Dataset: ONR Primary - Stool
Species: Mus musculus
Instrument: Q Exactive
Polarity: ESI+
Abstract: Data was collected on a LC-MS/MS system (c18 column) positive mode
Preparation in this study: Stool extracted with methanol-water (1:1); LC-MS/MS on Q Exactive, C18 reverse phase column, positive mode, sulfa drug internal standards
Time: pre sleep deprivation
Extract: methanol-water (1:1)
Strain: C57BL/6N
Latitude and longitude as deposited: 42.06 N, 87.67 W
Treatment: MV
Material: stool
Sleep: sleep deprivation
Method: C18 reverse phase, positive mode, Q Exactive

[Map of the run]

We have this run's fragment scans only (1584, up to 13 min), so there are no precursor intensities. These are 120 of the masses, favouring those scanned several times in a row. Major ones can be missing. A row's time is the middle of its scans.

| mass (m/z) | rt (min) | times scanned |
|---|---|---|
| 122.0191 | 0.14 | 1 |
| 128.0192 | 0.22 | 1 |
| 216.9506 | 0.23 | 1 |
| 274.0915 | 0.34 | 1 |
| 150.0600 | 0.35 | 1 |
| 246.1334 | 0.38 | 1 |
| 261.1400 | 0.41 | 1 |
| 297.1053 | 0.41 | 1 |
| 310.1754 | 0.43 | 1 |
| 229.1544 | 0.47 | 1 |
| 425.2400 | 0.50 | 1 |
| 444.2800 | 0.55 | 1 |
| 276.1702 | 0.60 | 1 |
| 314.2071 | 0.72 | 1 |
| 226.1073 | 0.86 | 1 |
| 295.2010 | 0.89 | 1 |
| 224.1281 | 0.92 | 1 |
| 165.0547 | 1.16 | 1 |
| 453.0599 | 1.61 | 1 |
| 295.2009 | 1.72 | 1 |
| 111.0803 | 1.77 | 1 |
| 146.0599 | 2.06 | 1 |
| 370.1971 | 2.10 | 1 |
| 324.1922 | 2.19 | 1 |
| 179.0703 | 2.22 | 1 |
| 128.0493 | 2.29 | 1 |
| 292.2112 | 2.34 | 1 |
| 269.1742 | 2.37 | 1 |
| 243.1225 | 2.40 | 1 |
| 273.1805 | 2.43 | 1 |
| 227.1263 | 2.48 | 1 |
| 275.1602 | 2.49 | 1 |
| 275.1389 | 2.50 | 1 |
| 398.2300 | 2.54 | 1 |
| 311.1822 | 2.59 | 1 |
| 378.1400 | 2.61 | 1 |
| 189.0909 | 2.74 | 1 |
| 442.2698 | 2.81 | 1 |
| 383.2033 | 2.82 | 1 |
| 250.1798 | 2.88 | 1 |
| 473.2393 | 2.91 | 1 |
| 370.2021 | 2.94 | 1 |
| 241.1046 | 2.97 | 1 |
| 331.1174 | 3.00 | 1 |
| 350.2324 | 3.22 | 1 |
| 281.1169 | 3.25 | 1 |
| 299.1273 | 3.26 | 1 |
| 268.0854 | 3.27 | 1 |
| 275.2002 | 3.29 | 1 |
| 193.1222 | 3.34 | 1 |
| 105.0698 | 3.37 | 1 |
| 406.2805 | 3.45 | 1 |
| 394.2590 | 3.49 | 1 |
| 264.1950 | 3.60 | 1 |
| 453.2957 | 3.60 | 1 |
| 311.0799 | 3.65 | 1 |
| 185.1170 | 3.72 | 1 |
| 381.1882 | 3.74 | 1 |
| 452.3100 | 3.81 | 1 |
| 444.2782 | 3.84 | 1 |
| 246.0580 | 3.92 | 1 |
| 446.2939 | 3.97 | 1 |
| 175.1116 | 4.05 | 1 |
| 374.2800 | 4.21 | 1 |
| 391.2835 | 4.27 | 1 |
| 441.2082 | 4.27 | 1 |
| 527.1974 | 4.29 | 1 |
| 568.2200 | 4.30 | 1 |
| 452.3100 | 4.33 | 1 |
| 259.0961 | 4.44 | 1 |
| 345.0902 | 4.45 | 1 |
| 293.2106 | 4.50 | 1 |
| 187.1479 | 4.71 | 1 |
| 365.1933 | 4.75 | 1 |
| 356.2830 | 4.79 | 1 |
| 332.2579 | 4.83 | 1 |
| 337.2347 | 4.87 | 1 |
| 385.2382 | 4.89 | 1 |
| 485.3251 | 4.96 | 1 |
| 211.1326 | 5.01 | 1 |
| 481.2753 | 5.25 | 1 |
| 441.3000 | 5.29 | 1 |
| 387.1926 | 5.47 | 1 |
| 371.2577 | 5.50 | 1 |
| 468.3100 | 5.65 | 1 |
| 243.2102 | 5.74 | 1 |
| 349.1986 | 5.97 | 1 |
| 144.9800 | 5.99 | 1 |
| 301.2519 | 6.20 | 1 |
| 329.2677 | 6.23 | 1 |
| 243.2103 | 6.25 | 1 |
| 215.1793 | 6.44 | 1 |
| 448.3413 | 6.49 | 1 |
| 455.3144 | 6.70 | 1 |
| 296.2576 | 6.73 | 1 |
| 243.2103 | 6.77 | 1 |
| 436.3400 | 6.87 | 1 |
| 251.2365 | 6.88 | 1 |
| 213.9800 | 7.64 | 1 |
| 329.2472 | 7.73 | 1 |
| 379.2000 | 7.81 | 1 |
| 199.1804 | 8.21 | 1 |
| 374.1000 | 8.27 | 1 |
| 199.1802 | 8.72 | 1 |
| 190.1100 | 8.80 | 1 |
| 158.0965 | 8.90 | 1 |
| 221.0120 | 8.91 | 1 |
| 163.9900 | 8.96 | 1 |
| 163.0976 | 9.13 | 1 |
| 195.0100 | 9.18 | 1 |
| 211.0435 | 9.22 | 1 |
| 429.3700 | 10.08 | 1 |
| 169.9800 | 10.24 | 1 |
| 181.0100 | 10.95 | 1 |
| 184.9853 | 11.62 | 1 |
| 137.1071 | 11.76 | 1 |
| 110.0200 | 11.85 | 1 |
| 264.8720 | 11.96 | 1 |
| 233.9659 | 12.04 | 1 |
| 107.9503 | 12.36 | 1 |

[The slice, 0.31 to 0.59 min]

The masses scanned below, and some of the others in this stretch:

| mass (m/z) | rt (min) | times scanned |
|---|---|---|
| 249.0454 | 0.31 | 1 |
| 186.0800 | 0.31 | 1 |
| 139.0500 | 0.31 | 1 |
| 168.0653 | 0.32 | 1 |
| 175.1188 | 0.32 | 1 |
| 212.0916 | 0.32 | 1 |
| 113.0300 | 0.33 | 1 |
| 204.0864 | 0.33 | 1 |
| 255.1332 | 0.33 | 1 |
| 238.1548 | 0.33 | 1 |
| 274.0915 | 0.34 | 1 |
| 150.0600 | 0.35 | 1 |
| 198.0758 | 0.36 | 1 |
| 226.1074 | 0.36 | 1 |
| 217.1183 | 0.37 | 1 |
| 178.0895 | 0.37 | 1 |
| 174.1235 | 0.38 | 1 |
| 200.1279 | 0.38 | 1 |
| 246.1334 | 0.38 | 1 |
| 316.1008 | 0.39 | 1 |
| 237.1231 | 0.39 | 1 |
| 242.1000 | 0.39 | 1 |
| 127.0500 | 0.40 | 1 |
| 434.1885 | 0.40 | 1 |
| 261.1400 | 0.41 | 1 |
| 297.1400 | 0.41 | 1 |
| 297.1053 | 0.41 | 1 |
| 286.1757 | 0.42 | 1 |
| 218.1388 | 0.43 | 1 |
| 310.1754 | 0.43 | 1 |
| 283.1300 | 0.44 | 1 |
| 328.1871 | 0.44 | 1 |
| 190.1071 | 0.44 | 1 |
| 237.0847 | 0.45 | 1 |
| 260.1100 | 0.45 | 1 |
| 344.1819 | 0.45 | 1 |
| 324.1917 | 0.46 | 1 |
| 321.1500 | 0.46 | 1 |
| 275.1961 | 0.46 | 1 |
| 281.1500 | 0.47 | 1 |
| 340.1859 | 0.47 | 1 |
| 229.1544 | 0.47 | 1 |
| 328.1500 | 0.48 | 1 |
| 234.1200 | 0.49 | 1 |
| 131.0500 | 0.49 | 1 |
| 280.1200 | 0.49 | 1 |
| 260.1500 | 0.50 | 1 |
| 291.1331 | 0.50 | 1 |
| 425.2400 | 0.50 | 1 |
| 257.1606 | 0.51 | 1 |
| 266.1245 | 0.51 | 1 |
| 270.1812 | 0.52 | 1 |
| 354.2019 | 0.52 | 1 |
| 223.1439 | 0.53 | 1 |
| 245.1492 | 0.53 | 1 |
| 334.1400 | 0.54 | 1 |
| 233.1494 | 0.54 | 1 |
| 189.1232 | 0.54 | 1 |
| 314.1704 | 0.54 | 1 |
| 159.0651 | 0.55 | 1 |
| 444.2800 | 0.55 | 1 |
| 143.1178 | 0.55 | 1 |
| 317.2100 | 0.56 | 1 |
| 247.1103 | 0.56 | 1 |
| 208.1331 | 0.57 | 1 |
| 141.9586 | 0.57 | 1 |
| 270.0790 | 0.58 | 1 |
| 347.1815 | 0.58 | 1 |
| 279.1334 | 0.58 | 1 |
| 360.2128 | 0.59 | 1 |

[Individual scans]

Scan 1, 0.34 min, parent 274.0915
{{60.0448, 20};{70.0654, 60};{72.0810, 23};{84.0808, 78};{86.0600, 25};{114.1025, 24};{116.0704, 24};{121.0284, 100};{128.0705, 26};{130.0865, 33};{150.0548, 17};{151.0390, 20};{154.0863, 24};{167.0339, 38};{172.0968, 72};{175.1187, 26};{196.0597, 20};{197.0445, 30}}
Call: [M+H-2H2O]+ of C11H19NO9; a weak lead is N-acetylneuraminate, CC(=O)NC1C(O)CC(O)(C(=O)O)OC1C(O)C(O)CO or something close to it.
Possible structures (probability):
- N-acetylneuraminate, CC(=O)NC1C(O)CC(O)(C(=O)O)OC1C(O)C(O)CO as [M+H-2H2O]+, p=0.48
- 5-N-Acetyl-2-deoxy-2,3-didehydro-neuraminic acid, CC(=O)NC1C(O)C=C(C(=O)O)OC1C(O)C(O)CO as [M+H-H2O]+, p=0.21
- N-acetyl-2,7-anhydro-alpha-neuraminic acid, CC(=O)NC1C(O)CC2(C(=O)O)OC(C(O)CO)C1O2 as [M+H-H2O]+, p=0.04
- Aceneuramic acid, CC(=O)NC(C(O)CC(=O)C(=O)O)C(O)C(O)C(O)CO as [M+H-2H2O]+, p=0.04
- CC(=O)NC1C2CC(O)(OC1C(O)C(O)CO)C(=O)O2 as [M+H-H2O]+, p=0.03
- other, p=0.20
Fragment ions:
- m/z 197.0445 C9H9O5+ loss of C2H7NO2
- m/z 196.0597 C9H10NO4+ loss of C2H6O3
- m/z 172.0968 C8H14NO3+
- m/z 167.0339 C8H7O4+
- m/z 154.0863 C8H12NO2+
- m/z 151.0390 C8H7O3+
- m/z 150.0548 C8H8NO2+
- m/z 130.0865 C6H12NO2+
- m/z 128.0705 C6H10NO2+
- m/z 121.0284 C7H5O2+
- m/z 116.0704 C5H10NO2+
- m/z 86.0600 C4H8NO+
- m/z 84.0808 C5H10N+
- m/z 72.0810 C4H10N+
- m/z 70.0654 C4H8N+
- m/z 60.0448 C2H6NO+

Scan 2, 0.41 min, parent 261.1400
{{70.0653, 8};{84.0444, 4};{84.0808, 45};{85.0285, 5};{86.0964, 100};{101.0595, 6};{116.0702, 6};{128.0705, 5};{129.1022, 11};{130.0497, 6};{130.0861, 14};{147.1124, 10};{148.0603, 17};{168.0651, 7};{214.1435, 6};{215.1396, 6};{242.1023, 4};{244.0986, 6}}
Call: Small ions: 147.1124 C6H15N2O2+, 70.0653 C4H8N+. No formula scored well. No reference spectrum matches.

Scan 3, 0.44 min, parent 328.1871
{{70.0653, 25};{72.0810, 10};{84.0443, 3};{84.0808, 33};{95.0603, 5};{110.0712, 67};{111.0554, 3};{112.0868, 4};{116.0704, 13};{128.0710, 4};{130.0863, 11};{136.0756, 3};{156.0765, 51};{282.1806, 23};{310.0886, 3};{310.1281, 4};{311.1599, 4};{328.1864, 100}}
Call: Ion formula probably C15H26N3O5+.
Fragment ions:
- m/z 328.1864 C15H26N3O5+ precursor
- m/z 311.1599 C15H23N2O5+ loss of NH3
- m/z 282.1806 C14H24N3O3+ loss of CH2O2
- m/z 156.0765 C6H10N3O2+
- m/z 136.0756 C8H10NO+
- m/z 130.0863 C6H12NO2+
- m/z 128.0710 C6H10NO2+
- m/z 116.0704 C5H10NO2+
- m/z 112.0868 C5H10N3+
- m/z 111.0554 C5H7N2O+
- m/z 110.0712 C5H8N3+
- m/z 95.0603 C5H7N2+
- m/z 84.0808 C5H10N+
- m/z 84.0443 C4H6NO+
- m/z 72.0810 C4H10N+
- m/z 70.0653 C4H8N+

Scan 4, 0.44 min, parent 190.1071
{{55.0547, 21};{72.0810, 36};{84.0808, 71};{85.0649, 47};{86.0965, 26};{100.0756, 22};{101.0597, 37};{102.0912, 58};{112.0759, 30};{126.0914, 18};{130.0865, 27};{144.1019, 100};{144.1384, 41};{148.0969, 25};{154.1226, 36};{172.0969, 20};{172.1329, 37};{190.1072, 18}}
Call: Ion formula C8H16NO4+; adduct and structure open.
Fragment ions:
- m/z 190.1072 C8H16NO4+ precursor
- m/z 172.0969 C8H14NO3+ loss of H2O
- m/z 148.0969 C6H14NO3+ loss of C2H2O
- m/z 144.1019 C7H14NO2+ loss of CH2O2
- m/z 130.0865 C6H12NO2+ loss of C2H4O2
- m/z 126.0914 C7H12NO+ loss of CH2O2 + H2O
- m/z 112.0759 C6H10NO+ loss of C2H6O3
- m/z 102.0912 C5H12NO+ loss of C3H4O3
- m/z 101.0597 C5H9O2+ loss of C3H7NO2
- m/z 100.0756 C5H10NO+ loss of C3H6O3
- m/z 86.0965 C5H12N+
- m/z 85.0649 C5H9O+
- m/z 84.0808 C5H10N+
- m/z 72.0810 C4H10N+
- m/z 55.0547 C4H7+

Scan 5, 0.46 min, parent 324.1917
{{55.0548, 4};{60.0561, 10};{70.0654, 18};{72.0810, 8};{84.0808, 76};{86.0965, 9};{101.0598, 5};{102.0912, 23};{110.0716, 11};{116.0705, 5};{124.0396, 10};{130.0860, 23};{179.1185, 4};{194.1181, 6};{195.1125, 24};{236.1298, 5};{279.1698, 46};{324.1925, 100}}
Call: Ion formula probably C16H26N3O4+. A better scan would help confirm this.
Fragment ions:
- m/z 324.1925 C16H26N3O4+ precursor
- m/z 279.1698 C15H23N2O3+ loss of CH3NO
- m/z 195.1125 C10H15N2O2+
- m/z 194.1181 C11H16NO2+
- m/z 179.1185 C10H15N2O+
- m/z 130.0860 C6H12NO2+
- m/z 124.0396 C6H6NO2+
- m/z 116.0705 C5H10NO2+
- m/z 110.0716 C5H8N3+
- m/z 102.0912 C5H12NO+
- m/z 101.0598 C5H9O2+
- m/z 86.0965 C5H12N+
- m/z 84.0808 C5H10N+
- m/z 72.0810 C4H10N+
- m/z 70.0654 C4H8N+
- m/z 55.0548 C4H7+

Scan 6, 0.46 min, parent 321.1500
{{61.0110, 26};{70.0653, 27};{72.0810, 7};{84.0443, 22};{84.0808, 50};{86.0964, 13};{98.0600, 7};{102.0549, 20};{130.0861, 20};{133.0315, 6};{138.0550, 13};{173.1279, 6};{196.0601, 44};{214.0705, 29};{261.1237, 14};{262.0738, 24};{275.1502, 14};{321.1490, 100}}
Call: Small ions: 102.0549 C4H8NO2+, 98.0600 C5H8NO+, 86.0964 C5H12N+, 84.0808 C5H10N+, 84.0443 C4H6NO+, 72.0810 C4H10N+, 70.0653 C4H8N+. Often a marker: 86.0964 (leucine or isoleucine immonium), 84.0808 (lysine or pipecolate immonium), 84.0443 (glutamate or glutamine fragment); isomers are possible. No formula scored well. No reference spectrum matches.

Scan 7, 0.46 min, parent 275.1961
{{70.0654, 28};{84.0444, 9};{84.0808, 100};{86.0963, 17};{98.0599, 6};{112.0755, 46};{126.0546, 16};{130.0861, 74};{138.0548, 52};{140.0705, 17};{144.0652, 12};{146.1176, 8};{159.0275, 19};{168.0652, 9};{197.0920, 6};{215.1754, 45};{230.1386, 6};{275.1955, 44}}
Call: Likely formula C13H26N2O4 ([M+H]+, ion C13H27N2O4+).
Fragment ions:
- m/z 275.1955 C13H27N2O4+ precursor
- m/z 230.1386 C11H20NO4+ loss of C2H7N
- m/z 215.1754 C11H23N2O2+ loss of C2H4O2
- m/z 146.1176 C7H16NO2+
- m/z 144.0652 C6H10NO3+
- m/z 140.0705 C7H10NO2+
- m/z 138.0548 C7H8NO2+
- m/z 130.0861 C6H12NO2+
- m/z 126.0546 C6H8NO2+
- m/z 112.0755 C6H10NO+
- m/z 98.0599 C5H8NO+
- m/z 86.0963 C5H12N+
- m/z 84.0808 C5H10N+
- m/z 84.0444 C4H6NO+
- m/z 70.0654 C4H8N+

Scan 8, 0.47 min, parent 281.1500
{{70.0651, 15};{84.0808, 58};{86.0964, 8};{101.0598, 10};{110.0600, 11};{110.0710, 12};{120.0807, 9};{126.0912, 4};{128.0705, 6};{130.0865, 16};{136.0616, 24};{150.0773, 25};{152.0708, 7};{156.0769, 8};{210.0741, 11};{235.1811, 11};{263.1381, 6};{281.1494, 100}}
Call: Ion formula probably C14H21N2O4+. A better scan would help confirm this.
Fragment ions:
- m/z 281.1494 C14H21N2O4+ precursor
- m/z 263.1381 C14H19N2O3+ loss of H2O
- m/z 152.0708 C8H10NO2+
- m/z 130.0865 C6H12NO2+
- m/z 128.0705 C6H10NO2+
- m/z 126.0912 C7H12NO+
- m/z 120.0807 C8H10N+
- m/z 110.0600 C6H8NO+
- m/z 101.0598 C5H9O2+
- m/z 86.0964 C5H12N+
- m/z 84.0808 C5H10N+
- m/z 70.0651 C4H8N+

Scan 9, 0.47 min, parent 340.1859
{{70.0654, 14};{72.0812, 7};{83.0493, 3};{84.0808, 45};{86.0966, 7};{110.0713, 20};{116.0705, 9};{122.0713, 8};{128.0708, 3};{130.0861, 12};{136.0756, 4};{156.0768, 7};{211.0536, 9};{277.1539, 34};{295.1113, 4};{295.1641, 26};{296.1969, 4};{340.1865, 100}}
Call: Ion formula probably C16H26N3O5+.
Fragment ions:
- m/z 340.1865 C16H26N3O5+ precursor
- m/z 296.1969 C15H26N3O3+ loss of CO2
- m/z 295.1641 C15H23N2O4+ loss of CH3NO
- m/z 277.1539 C15H21N2O3+ loss of CH5NO2
- m/z 156.0768 C6H10N3O2+
- m/z 136.0756 C8H10NO+
- m/z 130.0861 C6H12NO2+
- m/z 128.0708 C6H10NO2+
- m/z 122.0713 C6H8N3+
- m/z 116.0705 C5H10NO2+
- m/z 110.0713 C5H8N3+
- m/z 86.0966 C5H12N+
- m/z 84.0808 C5H10N+
- m/z 83.0493 C5H7O+
- m/z 72.0812 C4H10N+
- m/z 70.0654 C4H8N+

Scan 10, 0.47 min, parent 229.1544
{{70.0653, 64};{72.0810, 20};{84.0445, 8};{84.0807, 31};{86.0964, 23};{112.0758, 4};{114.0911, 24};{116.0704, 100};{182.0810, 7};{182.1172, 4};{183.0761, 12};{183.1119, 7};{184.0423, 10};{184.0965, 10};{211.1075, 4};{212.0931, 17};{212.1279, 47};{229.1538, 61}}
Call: Likely formula C11H20N2O3 ([M+H]+, ion C11H21N2O3+). Likely class: Carboxylic acids and derivatives.
Possible structures for C11H20N2O3 [M+H]+ (probability):
- 1-(6-aminohexanoyl)pyrrolidine-2-carboxylic acid, NCCCCCC(=O)N1CCCC1C(=O)O (in silico), p=0.19
- other, p=0.81
Fragment ions:
- m/z 229.1538 C11H21N2O3+ precursor
- m/z 212.1279 C11H18NO3+ loss of NH3
- m/z 184.0965 C9H14NO3+ loss of C2H7N
- m/z 183.1119 C9H15N2O2+ loss of C2H6O
- m/z 182.1172 C10H16NO2+ loss of CH5NO
- m/z 116.0704 C5H10NO2+
- m/z 114.0911 C6H12NO+
- m/z 112.0758 C6H10NO+
- m/z 86.0964 C5H12N+
- m/z 84.0807 C5H10N+
- m/z 84.0445 C4H6NO+
- m/z 72.0810 C4H10N+
- m/z 70.0653 C4H8N+

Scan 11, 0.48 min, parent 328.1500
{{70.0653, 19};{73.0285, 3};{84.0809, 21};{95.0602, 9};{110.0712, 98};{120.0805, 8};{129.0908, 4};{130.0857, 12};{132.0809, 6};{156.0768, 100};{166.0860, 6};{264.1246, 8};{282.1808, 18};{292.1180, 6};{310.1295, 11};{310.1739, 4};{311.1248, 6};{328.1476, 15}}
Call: Ion formula probably C14H22N3O6+.
Fragment ions:
- m/z 328.1476 C14H22N3O6+ precursor
- m/z 166.0860 C9H12NO2+
- m/z 156.0768 C6H10N3O2+
- m/z 132.0809 C9H10N+
- m/z 130.0857 C6H12NO2+
- m/z 120.0805 C8H10N+
- m/z 110.0712 C5H8N3+
- m/z 95.0602 C5H7N2+
- m/z 84.0809 C5H10N+
- m/z 70.0653 C4H8N+

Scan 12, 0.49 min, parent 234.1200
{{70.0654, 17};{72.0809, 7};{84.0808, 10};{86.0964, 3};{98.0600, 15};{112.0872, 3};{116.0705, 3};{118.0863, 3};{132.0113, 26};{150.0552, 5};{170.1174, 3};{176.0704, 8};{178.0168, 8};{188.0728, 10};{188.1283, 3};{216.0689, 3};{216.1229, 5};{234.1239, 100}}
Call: Small ions: 170.1174 C9H16NO2+, 118.0863 C5H12NO2+, 116.0705 C5H10NO2+, 98.0600 C5H8NO+, 86.0964 C5H12N+, 84.0808 C5H10N+, 72.0809 C4H10N+, 70.0654 C4H8N+. Often a marker: 84.0808 (lysine or pipecolate immonium), 70.0654 (proline immonium); isomers are possible. No formula scored well. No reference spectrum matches.

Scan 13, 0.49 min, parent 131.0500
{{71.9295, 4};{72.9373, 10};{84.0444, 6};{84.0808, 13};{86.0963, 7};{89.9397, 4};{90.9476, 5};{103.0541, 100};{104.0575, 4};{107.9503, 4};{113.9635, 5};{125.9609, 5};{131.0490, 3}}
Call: Neutral losses: CO to 103.0541. Small ions: 103.0541 C8H7+, 84.0808 C5H10N+. No formula scored well. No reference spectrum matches.

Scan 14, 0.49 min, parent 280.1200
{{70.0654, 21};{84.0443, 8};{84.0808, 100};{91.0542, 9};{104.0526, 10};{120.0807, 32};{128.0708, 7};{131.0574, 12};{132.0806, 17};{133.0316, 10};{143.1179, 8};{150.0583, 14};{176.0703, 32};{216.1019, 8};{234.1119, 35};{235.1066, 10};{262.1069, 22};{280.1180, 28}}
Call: Ion formula probably C14H18NO5+.
Fragment ions:
- m/z 280.1180 C14H18NO5+ precursor
- m/z 262.1069 C14H16NO4+ loss of H2O
- m/z 234.1119 C13H16NO3+ loss of CH2O2
- m/z 216.1019 C13H14NO2+ loss of CH2O2 + H2O
- m/z 176.0703 C10H10NO2+
- m/z 132.0806 C9H10N+
- m/z 128.0708 C6H10NO2+
- m/z 120.0807 C8H10N+
- m/z 91.0542 C7H7+
- m/z 84.0808 C5H10N+
- m/z 84.0443 C4H6NO+
- m/z 70.0654 C4H8N+

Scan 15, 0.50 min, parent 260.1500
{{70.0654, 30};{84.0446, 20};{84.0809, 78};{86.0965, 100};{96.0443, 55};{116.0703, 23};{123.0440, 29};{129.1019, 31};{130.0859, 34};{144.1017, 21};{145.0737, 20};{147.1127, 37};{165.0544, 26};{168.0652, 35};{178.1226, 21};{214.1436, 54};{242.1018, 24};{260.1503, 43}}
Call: Ion formula probably C12H22NO5+. A better scan would help confirm this.
Fragment ions:
- m/z 260.1503 C12H22NO5+ precursor
- m/z 214.1436 C11H20NO3+ loss of CH2O2
- m/z 178.1226 C11H16NO+
- m/z 165.0544 C9H9O3+
- m/z 144.1017 C7H14NO2+
- m/z 130.0859 C6H12NO2+
- m/z 123.0440 C7H7O2+
- m/z 116.0703 C5H10NO2+
- m/z 96.0443 C5H6NO+
- m/z 86.0965 C5H12N+
- m/z 84.0809 C5H10N+
- m/z 84.0446 C4H6NO+
- m/z 70.0654 C4H8N+

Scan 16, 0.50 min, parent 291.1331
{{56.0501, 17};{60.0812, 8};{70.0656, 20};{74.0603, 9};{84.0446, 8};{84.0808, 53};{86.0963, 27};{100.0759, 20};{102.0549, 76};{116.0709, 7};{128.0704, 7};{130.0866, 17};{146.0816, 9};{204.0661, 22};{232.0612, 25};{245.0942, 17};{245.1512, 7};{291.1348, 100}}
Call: Likely formula C15H18N2O4 ([M+H]+, ion C15H19N2O4+).
Fragment ions:
- m/z 291.1348 C15H19N2O4+ precursor
- m/z 232.0612 C12H10NO4+ loss of C3H9N
- m/z 204.0661 C11H10NO3+ loss of C4H9NO
- m/z 146.0816 C6H12NO3+
- m/z 130.0866 C6H12NO2+
- m/z 128.0704 C6H10NO2+
- m/z 116.0709 C5H10NO2+
- m/z 102.0549 C4H8NO2+
- m/z 100.0759 C5H10NO+
- m/z 86.0963 C5H12N+
- m/z 84.0808 C5H10N+
- m/z 84.0446 C4H6NO+
- m/z 74.0603 C3H8NO+
- m/z 70.0656 C4H8N+
- m/z 60.0812 C3H10N+
- m/z 56.0501 C3H6N+

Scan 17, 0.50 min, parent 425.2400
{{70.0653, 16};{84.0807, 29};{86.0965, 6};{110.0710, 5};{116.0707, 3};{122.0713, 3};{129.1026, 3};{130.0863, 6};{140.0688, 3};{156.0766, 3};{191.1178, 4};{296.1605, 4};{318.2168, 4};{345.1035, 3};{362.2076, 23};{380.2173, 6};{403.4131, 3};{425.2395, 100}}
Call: Ion formula probably C20H33N4O6+. This ion alone may not settle the call.
Fragment ions:
- m/z 425.2395 C20H33N4O6+ precursor
- m/z 380.2173 C19H30N3O5+ loss of CH3NO
- m/z 362.2076 C19H28N3O4+ loss of CH5NO2
- m/z 318.2168 C18H28N3O2+
- m/z 296.1605 C14H22N3O4+
- m/z 191.1178 C11H15N2O+
- m/z 156.0766 C6H10N3O2+
- m/z 140.0688 C5H8N4O+•
- m/z 130.0863 C6H12NO2+
- m/z 129.1026 C6H13N2O+
- m/z 122.0713 C6H8N3+
- m/z 116.0707 C5H10NO2+
- m/z 110.0710 C5H8N3+
- m/z 86.0965 C5H12N+
- m/z 84.0807 C5H10N+
- m/z 70.0653 C4H8N+

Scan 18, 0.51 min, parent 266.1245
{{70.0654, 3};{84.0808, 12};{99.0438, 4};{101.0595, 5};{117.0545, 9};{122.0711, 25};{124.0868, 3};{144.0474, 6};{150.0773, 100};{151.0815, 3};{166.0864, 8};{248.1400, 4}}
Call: Likely formula C11H15N5O3 ([M+H]+, ion C11H16N5O3+).
Possible structures for C11H15N5O3 [M+H]+ (probability):
- N6-Methyl-deoxyadenosine, CNc1ncnc2c1ncn2C1CC(O)C(CO)O1, p=0.22
- other, p=0.78
Fragment ions:
- m/z 166.0864 C9H12NO2+
- m/z 150.0773 C6H8N5+
- m/z 122.0711 C6H8N3+
- m/z 117.0545 C5H9O3+
- m/z 101.0595 C5H9O2+
- m/z 84.0808 C5H10N+

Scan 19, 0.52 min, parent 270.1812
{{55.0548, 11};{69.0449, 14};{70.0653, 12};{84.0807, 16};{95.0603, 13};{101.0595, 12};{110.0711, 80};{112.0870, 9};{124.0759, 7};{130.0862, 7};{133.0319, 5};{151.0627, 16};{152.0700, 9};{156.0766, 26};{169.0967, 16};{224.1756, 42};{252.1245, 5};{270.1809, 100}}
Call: Likely formula C13H23N3O3 ([M+H]+, ion C13H24N3O3+).
Fragment ions:
- m/z 270.1809 C13H24N3O3+ precursor
- m/z 224.1756 C12H22N3O+ loss of CH2O2
- m/z 169.0967 C8H13N2O2+
- m/z 156.0766 C6H10N3O2+
- m/z 152.0700 C8H10NO2+
- m/z 151.0627 C8H9NO2+•
- m/z 130.0862 C6H12NO2+
- m/z 124.0759 C7H10NO+
- m/z 112.0870 C5H10N3+
- m/z 110.0711 C5H8N3+
- m/z 101.0595 C5H9O2+
- m/z 95.0603 C5H7N2+
- m/z 84.0807 C5H10N+
- m/z 70.0653 C4H8N+
- m/z 69.0449 C3H5N2+
- m/z 55.0548 C4H7+

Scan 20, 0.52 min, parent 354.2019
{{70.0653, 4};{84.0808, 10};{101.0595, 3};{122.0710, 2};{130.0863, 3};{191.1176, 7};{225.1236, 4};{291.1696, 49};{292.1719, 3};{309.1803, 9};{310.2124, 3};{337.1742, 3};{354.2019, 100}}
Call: Ion formula probably C17H28N3O5+.
Fragment ions:
- m/z 354.2019 C17H28N3O5+ precursor
- m/z 310.2124 C16H28N3O3+ loss of CO2
- m/z 309.1803 C16H25N2O4+ loss of CH3NO
- m/z 291.1696 C16H23N2O3+ loss of CH5NO2
- m/z 225.1236 C11H17N2O3+
- m/z 191.1176 C11H15N2O+
- m/z 130.0863 C6H12NO2+
- m/z 122.0710 C6H8N3+
- m/z 101.0595 C5H9O2+
- m/z 84.0808 C5H10N+
- m/z 70.0653 C4H8N+

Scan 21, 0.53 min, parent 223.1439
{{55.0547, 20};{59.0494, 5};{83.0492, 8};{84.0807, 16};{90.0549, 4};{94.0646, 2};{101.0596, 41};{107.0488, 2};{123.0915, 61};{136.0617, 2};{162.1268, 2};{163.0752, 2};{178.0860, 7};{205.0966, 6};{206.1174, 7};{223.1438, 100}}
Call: Ion formula probably C12H19N2O2+.
Fragment ions:
- m/z 223.1438 C12H19N2O2+ precursor
- m/z 206.1174 C12H16NO2+ loss of NH3
- m/z 178.0860 C10H12NO2+ loss of C2H7N
- m/z 123.0915 C7H11N2+
- m/z 101.0596 C5H9O2+
- m/z 90.0549 C3H8NO2+
- m/z 84.0807 C5H10N+
- m/z 83.0492 C5H7O+
- m/z 59.0494 C3H7O+
- m/z 55.0547 C4H7+

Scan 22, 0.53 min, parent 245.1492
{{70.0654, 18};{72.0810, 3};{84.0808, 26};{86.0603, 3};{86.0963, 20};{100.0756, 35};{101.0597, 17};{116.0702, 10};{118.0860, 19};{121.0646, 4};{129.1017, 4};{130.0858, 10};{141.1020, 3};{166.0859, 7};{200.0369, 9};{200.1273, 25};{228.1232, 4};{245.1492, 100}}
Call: Likely formula C11H20N2O4 ([M+H]+, ion C11H21N2O4+). Likely class: Carboxylic acids and derivatives.
Fragment ions:
- m/z 245.1492 C11H21N2O4+ precursor
- m/z 228.1232 C11H18NO4+ loss of NH3
- m/z 200.1273 C10H18NO3+ loss of CH3NO
- m/z 166.0859 C9H12NO2+
- m/z 141.1020 C7H13N2O+
- m/z 130.0858 C6H12NO2+
- m/z 129.1017 C6H13N2O+
- m/z 121.0646 C8H9O+
- m/z 118.0860 C5H12NO2+
- m/z 116.0702 C5H10NO2+
- m/z 101.0597 C5H9O2+
- m/z 100.0756 C5H10NO+
- m/z 86.0963 C5H12N+
- m/z 86.0603 C4H8NO+
- m/z 84.0808 C5H10N+
- m/z 72.0810 C4H10N+
- m/z 70.0654 C4H8N+

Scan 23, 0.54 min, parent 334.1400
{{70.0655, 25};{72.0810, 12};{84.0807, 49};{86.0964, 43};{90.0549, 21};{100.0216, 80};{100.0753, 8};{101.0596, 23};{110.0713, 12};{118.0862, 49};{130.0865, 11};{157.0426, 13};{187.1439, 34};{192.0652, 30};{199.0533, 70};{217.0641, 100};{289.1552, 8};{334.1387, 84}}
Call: Ion formula probably C16H20N3O5+. A better scan would help confirm this.
Fragment ions:
- m/z 334.1387 C16H20N3O5+ precursor
- m/z 192.0652 C10H10NO3+
- m/z 130.0865 C6H12NO2+
- m/z 118.0862 C5H12NO2+
- m/z 110.0713 C5H8N3+
- m/z 101.0596 C5H9O2+
- m/z 100.0753 C5H10NO+
- m/z 90.0549 C3H8NO2+
- m/z 86.0964 C5H12N+
- m/z 84.0807 C5H10N+
- m/z 72.0810 C4H10N+
- m/z 70.0655 C4H8N+

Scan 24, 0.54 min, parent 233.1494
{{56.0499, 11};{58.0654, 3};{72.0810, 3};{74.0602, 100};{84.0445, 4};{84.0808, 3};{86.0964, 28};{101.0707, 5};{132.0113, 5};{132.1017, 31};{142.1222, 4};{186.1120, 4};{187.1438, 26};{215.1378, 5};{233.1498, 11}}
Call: Likely formula C10H20N2O4 ([M+H]+, ion C10H21N2O4+).
Fragment ions:
- m/z 233.1498 C10H21N2O4+ precursor
- m/z 187.1438 C9H19N2O2+ loss of CH2O2
- m/z 132.1017 C6H14NO2+
- m/z 101.0707 C4H9N2O+
- m/z 86.0964 C5H12N+
- m/z 74.0602 C3H8NO+
- m/z 56.0499 C3H6N+

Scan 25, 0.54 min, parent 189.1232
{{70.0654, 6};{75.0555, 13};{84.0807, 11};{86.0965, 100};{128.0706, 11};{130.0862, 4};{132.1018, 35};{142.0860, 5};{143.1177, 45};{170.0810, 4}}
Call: C8H16N2O3, [M+H]+: Gly-Ile or an isomer (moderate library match). C(N)C(O)=NC(C(=O)O)C(C)CC The spectrum does not separate it from Gly-Leu (CC(C)CC(NC(=O)CN)C(=O)O).
Fragment ions:
- m/z 143.1177 C7H15N2O+ loss of CH2O2
- m/z 132.1018 C6H14NO2+ loss of C2H3NO
- m/z 86.0965 C5H12N+
- m/z 75.0555 C2H7N2O+

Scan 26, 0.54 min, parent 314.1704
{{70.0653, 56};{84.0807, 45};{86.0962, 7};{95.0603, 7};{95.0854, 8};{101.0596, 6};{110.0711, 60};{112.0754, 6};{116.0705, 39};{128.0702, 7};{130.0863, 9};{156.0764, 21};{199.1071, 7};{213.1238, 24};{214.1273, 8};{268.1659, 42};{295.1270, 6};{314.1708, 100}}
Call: Ion formula probably C14H24N3O5+. This ion alone may not settle the call.
Fragment ions:
- m/z 314.1708 C14H24N3O5+ precursor
- m/z 268.1659 C13H22N3O3+ loss of CH2O2
- m/z 213.1238 C10H17N2O3+
- m/z 199.1071 C9H15N2O3+
- m/z 156.0764 C6H10N3O2+
- m/z 130.0863 C6H12NO2+
- m/z 128.0702 C6H10NO2+
- m/z 116.0705 C5H10NO2+
- m/z 110.0711 C5H8N3+
- m/z 101.0596 C5H9O2+
- m/z 95.0854 C7H11+
- m/z 95.0603 C5H7N2+
- m/z 86.0962 C5H12N+
- m/z 84.0807 C5H10N+
- m/z 70.0653 C4H8N+

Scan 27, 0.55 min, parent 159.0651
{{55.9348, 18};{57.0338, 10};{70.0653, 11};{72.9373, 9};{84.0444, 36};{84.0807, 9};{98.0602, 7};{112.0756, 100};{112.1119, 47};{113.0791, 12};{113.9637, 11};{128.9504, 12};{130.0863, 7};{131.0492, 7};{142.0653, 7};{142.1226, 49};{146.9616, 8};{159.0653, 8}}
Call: Small ions: 98.0602 C5H8NO+, 84.0444 C4H6NO+, 57.0338 C3H5O+. Often a marker: 84.0444 (glutamate or glutamine fragment); isomers are possible. No formula scored well. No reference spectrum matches.

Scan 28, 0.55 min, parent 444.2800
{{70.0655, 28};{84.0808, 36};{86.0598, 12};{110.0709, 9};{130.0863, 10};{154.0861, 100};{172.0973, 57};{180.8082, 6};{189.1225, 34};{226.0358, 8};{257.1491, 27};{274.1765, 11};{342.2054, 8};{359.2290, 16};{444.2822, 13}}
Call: Small ions: 172.0973 C8H14NO3+, 154.0861 C8H12NO2+, 130.0863 C6H12NO2+, 110.0709 C5H8N3+, 86.0598 C4H8NO+, 84.0808 C5H10N+, 70.0655 C4H8N+. Often a marker: 84.0808 (lysine or pipecolate immonium), 70.0655 (proline immonium); isomers are possible. No formula scored well. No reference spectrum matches.

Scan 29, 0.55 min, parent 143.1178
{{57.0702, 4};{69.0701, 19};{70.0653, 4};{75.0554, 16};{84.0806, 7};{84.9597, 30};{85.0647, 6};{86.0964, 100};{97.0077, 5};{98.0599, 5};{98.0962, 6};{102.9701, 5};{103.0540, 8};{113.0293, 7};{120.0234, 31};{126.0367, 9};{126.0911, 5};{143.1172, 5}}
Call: Ion formula C7H15N2O+; adduct and structure open. Possibly formed in the source.
Fragment ions:
- m/z 143.1172 C7H15N2O+ precursor
- m/z 126.0911 C7H12NO+ loss of NH3
- m/z 98.0962 C6H12N+ loss of CH3NO
- m/z 98.0599 C5H8NO+ loss of C2H7N
- m/z 86.0964 C5H12N+ loss of C2H3NO
- m/z 85.0647 C5H9O+ loss of C2H6N2
- m/z 84.0806 C5H10N+ loss of C2H5NO
- m/z 75.0554 C2H7N2O+ loss of C5H8
- m/z 70.0653 C4H8N+ loss of C3H7NO
- m/z 69.0701 C5H9+ loss of C2H6N2O

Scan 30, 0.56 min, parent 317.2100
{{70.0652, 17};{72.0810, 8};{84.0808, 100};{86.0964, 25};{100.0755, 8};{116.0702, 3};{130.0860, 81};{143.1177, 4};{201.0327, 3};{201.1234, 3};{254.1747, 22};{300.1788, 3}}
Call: Small ions: 100.0755 C5H10NO+, 86.0964 C5H12N+, 84.0808 C5H10N+, 72.0810 C4H10N+, 70.0652 C4H8N+. Often a marker: 86.0964 (leucine or isoleucine immonium), 84.0808 (lysine or pipecolate immonium), 70.0652 (proline immonium); isomers are possible. No formula scored well. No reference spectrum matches.

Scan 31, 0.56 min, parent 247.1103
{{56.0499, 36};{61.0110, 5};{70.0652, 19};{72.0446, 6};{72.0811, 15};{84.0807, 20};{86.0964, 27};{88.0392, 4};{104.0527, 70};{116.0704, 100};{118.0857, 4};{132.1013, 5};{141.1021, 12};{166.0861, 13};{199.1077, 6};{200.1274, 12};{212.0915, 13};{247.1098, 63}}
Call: [M+H]+ of C10H18N2O3S; probably Methionylproline, CSCCC(N)C(=O)N1CCCC1C(=O)O or a near isomer.
Fragment ions:
- m/z 247.1098 C10H19N2O3S+ precursor
- m/z 200.1274 C10H18NO3+ loss of HNS
- m/z 199.1077 C9H15N2O3+ loss of CH4S
- m/z 166.0861 C9H12NO2+
- m/z 141.1021 C7H13N2O+
- m/z 132.1013 C6H14NO2+
- m/z 118.0857 C5H12NO2+
- m/z 116.0704 C5H10NO2+
- m/z 104.0527 C4H10NS+
- m/z 88.0392 C3H6NO2+
- m/z 86.0964 C5H12N+
- m/z 84.0807 C5H10N+
- m/z 72.0811 C4H10N+
- m/z 72.0446 C3H6NO+
- m/z 70.0652 C4H8N+
- m/z 61.0110 C2H5S+
- m/z 56.0499 C3H6N+

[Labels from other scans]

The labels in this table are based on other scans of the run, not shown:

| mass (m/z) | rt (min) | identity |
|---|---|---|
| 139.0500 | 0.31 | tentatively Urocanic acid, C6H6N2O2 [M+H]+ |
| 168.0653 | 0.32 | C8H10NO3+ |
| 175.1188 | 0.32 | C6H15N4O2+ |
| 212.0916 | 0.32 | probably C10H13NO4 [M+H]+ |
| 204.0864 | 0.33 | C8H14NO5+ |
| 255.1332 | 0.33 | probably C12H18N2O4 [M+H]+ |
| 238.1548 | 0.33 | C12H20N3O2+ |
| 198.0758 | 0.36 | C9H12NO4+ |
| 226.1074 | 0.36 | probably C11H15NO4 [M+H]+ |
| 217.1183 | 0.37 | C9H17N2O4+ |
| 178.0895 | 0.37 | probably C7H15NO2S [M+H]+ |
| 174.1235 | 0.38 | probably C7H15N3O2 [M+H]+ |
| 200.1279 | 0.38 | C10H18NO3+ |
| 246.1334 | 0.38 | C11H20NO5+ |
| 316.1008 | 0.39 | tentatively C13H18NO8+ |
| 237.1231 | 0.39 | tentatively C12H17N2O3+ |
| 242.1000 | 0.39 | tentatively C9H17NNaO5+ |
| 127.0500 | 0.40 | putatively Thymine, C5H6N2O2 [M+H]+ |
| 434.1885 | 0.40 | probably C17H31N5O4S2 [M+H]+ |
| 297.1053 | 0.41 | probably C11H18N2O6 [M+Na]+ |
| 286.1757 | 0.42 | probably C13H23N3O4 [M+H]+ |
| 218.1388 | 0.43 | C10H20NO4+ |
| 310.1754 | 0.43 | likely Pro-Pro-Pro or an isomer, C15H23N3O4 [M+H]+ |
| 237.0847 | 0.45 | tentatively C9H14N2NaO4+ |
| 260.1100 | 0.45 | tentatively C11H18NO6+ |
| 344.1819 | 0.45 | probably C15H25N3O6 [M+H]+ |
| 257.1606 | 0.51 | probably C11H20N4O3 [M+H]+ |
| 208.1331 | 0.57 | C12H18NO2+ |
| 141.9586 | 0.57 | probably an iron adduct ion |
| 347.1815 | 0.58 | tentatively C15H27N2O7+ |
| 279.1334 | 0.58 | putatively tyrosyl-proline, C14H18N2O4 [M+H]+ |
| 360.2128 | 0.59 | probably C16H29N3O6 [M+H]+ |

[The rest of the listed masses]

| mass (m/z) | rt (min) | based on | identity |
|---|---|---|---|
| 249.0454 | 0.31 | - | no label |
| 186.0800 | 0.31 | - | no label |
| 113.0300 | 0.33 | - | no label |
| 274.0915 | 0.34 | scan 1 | tentatively N-acetylneuraminate or an isomer, C11H19NO9 [M+H-2H2O]+ |
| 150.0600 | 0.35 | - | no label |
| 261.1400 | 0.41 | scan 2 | no label |
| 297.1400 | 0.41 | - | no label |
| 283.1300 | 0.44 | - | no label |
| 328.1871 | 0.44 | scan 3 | tentatively C15H26N3O5+ |
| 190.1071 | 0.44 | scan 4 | C8H16NO4+ |
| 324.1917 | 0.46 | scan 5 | tentatively C16H26N3O4+ |
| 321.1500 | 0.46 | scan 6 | no label |
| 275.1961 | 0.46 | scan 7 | probably C13H26N2O4 [M+H]+ |
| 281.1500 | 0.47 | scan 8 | tentatively C14H21N2O4+ |
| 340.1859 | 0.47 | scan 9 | tentatively C16H26N3O5+ |
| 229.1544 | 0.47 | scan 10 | probably C11H20N2O3 [M+H]+ |
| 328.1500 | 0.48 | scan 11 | tentatively C14H22N3O6+ |
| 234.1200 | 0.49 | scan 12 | no label |
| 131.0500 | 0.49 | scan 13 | no label |
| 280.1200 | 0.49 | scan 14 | tentatively C14H18NO5+ |
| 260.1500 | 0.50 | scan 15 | tentatively C12H22NO5+ |
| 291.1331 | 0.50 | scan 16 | probably C15H18N2O4 [M+H]+ |
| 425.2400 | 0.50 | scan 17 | tentatively C20H33N4O6+ |
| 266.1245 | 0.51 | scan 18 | probably C11H15N5O3 [M+H]+ |
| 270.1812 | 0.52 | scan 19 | probably C13H23N3O3 [M+H]+ |
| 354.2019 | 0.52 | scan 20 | tentatively C17H28N3O5+ |
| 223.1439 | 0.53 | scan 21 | tentatively C12H19N2O2+ |
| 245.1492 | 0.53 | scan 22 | probably C11H20N2O4 [M+H]+ |
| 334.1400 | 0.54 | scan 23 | tentatively C16H20N3O5+ |
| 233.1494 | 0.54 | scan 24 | probably C10H20N2O4 [M+H]+ |
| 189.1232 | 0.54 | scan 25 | tentatively Gly-Ile or an isomer, C8H16N2O3 [M+H]+ |
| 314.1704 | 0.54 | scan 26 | tentatively C14H24N3O5+ |
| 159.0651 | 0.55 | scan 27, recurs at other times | no label (perhaps background, or a peak's tail) |
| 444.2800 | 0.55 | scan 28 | no label |
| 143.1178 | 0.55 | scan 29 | C7H15N2O+ |
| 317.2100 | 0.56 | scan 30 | no label |
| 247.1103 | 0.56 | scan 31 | likely Methionylproline or an isomer, C10H18N2O3S [M+H]+ |
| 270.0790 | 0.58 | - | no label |